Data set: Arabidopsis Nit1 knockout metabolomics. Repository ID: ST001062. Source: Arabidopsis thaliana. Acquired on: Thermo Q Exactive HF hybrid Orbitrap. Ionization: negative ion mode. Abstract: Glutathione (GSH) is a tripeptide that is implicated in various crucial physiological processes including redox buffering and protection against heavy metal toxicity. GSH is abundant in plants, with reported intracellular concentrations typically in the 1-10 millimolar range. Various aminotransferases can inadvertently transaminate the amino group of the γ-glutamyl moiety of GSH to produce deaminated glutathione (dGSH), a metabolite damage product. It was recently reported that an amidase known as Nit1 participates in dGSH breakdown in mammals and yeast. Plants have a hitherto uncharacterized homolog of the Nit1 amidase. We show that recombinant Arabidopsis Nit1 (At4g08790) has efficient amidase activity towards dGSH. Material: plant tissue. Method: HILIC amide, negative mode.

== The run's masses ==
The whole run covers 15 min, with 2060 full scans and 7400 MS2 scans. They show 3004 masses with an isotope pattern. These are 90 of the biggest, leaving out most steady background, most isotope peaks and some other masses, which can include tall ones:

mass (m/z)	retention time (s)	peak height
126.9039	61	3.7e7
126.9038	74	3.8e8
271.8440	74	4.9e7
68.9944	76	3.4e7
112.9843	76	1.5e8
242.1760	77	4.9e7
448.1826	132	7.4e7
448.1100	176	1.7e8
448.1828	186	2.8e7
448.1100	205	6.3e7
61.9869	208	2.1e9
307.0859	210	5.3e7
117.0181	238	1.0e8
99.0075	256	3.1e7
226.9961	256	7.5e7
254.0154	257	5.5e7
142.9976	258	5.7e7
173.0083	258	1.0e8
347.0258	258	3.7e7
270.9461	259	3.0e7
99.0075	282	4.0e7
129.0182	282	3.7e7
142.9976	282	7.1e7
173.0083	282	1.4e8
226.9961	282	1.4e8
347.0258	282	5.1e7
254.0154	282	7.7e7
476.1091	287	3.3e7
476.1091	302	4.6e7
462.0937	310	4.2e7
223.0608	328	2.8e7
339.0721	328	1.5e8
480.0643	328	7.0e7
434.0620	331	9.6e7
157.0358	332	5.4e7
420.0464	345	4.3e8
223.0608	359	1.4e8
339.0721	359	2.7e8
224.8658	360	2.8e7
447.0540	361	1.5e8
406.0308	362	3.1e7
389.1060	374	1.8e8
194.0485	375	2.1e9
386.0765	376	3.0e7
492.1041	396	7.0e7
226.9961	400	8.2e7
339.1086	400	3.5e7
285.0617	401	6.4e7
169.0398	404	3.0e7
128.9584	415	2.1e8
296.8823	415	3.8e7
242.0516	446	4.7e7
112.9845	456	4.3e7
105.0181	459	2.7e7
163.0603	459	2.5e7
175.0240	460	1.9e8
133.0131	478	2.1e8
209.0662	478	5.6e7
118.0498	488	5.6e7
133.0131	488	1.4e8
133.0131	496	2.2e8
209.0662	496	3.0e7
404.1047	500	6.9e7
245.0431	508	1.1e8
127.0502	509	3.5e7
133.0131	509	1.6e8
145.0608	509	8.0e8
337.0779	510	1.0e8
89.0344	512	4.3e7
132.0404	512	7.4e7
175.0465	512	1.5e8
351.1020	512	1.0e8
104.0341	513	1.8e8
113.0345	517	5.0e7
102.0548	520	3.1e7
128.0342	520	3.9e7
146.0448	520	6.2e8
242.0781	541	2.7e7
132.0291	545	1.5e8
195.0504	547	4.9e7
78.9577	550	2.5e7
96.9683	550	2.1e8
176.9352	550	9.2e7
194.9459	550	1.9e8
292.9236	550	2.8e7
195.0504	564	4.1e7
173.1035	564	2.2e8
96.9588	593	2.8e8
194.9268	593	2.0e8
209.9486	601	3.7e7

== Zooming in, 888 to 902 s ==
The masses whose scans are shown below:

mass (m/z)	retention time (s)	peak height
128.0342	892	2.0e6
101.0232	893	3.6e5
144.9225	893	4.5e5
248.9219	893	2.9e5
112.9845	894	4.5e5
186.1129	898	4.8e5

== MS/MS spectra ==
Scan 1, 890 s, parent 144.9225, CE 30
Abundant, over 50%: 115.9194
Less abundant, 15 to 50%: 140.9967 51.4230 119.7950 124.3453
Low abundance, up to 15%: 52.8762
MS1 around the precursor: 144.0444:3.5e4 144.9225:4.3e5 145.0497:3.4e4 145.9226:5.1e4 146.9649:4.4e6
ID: Reads as inorganic or metal-containing ion. This scan alone may not settle the call.

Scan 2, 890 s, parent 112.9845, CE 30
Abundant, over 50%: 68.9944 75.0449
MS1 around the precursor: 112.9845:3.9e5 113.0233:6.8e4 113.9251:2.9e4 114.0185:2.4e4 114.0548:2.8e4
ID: Ion C2F3O2-, likely [M-H]- of C2HF3O2; structure open. This scan alone may not settle the call.
Ranked candidates for C2HF3O2 [M-H]-: 0.27 Trifluoroacetic acid, O=C(O)C(F)(F)F | 0.05 2,2-difluoro-2-hydroxyacetyl fluoride, O=C(F)C(O)(F)F | 0.68 something else

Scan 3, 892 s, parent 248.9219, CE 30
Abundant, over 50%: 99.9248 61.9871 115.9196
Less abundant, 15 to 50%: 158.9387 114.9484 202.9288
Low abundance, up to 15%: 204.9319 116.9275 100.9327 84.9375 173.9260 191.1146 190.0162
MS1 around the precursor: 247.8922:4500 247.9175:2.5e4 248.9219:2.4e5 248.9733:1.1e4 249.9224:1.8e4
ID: Reads as inorganic or metal-containing ion.

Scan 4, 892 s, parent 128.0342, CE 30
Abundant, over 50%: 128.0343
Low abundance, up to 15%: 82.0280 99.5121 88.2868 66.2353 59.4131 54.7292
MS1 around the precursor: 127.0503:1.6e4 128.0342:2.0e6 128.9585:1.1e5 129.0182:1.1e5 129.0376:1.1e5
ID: Composition C5H6NO3-; not identified further. This scan alone may not settle the call.

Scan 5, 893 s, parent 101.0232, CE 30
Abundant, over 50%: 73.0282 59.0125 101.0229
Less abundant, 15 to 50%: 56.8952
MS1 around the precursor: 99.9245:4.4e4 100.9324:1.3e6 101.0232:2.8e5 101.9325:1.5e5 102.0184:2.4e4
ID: Best ion formula, uncertain: C4H5O3-. This scan alone may not settle the call. The spectrum may be mixed.

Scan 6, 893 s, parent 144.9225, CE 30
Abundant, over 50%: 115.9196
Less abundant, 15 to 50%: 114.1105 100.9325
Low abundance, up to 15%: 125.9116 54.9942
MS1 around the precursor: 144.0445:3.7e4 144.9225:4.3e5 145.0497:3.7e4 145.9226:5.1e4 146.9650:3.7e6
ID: Reads as inorganic or metal-containing ion.

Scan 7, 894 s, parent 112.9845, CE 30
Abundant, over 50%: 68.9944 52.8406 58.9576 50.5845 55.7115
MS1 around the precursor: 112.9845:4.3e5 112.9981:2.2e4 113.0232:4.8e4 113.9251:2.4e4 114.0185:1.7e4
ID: Composition C2F3O2-; not identified further. This scan alone may not settle the call. Some main peaks are unassigned, so the spectrum may be mixed.

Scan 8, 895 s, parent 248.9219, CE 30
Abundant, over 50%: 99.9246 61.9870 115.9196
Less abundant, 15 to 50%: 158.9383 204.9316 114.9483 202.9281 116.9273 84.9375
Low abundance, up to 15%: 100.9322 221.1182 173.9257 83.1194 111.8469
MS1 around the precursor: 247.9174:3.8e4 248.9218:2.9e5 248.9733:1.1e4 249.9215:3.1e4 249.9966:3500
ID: Reads as inorganic or metal-containing ion.

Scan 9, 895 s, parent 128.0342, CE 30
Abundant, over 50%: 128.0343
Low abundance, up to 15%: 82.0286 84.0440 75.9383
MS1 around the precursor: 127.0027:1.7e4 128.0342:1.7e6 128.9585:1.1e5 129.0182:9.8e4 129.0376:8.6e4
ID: Best ion formula, uncertain: C5H6NO3-.

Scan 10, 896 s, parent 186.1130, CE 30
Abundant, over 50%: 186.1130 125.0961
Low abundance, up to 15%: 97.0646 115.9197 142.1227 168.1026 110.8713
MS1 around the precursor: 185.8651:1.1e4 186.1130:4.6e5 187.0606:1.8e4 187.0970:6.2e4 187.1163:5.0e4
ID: Tentatively 9-amino-9-oxononanoic acid, NC(=O)CCCCCCCC(=O)O (C9H17NO3, [M-H]-).
Ranked candidates for C9H17NO3 [M-H]-: 0.50 9-amino-9-oxononanoic acid, NC(=O)CCCCCCCC(=O)O | 0.04 8-amino-2-methyl-8-oxooctanoic acid, CC(CCCCCC(N)=O)C(=O)O | 0.46 something else

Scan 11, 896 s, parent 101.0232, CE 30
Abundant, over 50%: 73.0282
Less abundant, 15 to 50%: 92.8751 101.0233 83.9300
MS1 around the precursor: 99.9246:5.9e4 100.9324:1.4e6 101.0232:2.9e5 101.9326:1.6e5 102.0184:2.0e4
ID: Best ion formula, uncertain: C4H5O3-. This scan alone may not settle the call. The spectrum may be mixed.

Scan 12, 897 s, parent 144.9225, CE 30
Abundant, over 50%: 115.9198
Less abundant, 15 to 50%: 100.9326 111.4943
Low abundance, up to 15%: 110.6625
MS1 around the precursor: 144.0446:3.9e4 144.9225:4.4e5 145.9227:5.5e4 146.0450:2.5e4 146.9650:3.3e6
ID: Reads as inorganic or metal-containing ion.

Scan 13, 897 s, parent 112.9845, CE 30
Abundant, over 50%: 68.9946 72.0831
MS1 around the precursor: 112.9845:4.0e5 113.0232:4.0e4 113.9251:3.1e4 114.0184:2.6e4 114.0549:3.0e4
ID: Ion C2F3O2-, likely [M-H]- of C2HF3O2; structure open. This scan alone may not settle the call.
Ranked candidates for C2HF3O2 [M-H]-: 0.27 Trifluoroacetic acid, O=C(O)C(F)(F)F | 0.05 2,2-difluoro-2-hydroxyacetyl fluoride, O=C(F)C(O)(F)F | 0.68 something else

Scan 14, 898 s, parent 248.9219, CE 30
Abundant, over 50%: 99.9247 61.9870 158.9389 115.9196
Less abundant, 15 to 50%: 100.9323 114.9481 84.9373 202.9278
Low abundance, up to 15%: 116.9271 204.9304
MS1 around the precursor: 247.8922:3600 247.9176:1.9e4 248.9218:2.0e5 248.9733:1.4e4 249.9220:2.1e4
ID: Reads as inorganic or metal-containing ion.

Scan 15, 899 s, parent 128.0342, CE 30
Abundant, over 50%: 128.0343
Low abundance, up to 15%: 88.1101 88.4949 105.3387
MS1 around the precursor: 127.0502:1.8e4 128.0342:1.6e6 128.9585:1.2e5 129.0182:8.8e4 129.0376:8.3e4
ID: Best ion formula, uncertain: C5H6NO3-. This scan alone may not settle the call.

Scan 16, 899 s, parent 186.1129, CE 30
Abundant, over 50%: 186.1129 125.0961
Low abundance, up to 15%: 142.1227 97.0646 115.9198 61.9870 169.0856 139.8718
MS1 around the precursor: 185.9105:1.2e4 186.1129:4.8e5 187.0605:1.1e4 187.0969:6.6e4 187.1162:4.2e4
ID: Tentatively 9-amino-9-oxononanoic acid, NC(=O)CCCCCCCC(=O)O (C9H17NO3, [M-H]-). Likely class: Fatty Acyls.
Ranked candidates for C9H17NO3 [M-H]-: 0.50 9-amino-9-oxononanoic acid, NC(=O)CCCCCCCC(=O)O | 0.04 8-amino-2-methyl-8-oxooctanoic acid, CC(CCCCCC(N)=O)C(=O)O | 0.46 something else

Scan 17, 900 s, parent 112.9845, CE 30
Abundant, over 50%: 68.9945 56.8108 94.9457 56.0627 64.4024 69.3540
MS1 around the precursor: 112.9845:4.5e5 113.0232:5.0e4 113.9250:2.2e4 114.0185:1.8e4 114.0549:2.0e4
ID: [M-H]- of C2HF3O2, probably Trifluoroacetic acid, O=C(O)C(F)(F)F. Some main peaks are unassigned, so the spectrum may be mixed.

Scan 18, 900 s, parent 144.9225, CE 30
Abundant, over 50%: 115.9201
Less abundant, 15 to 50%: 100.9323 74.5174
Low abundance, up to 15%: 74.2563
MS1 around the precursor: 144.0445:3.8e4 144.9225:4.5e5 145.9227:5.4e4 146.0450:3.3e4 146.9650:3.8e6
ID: Reads as inorganic or metal-containing ion.

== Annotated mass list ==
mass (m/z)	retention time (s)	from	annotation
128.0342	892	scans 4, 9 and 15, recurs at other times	probably C5H6NO3- (perhaps background, or a peak's tail)
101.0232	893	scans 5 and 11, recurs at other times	tentatively C4H5O3- (the spectrum may be mixed) (perhaps background, or a peak's tail)
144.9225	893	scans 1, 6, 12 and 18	probably an inorganic or metal-containing ion
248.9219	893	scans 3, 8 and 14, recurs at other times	probably an inorganic or metal-containing ion (perhaps background, or a peak's tail)
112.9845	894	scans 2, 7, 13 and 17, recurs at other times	likely Trifluoroacetic acid, C2HF3O2 [M-H]- (the spectrum may be mixed), usually a lab contaminant (perhaps background, or a peak's tail)
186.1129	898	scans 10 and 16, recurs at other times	tentatively 9-amino-9-oxononanoic acid, C9H17NO3 [M-H]- (perhaps background, or a peak's tail)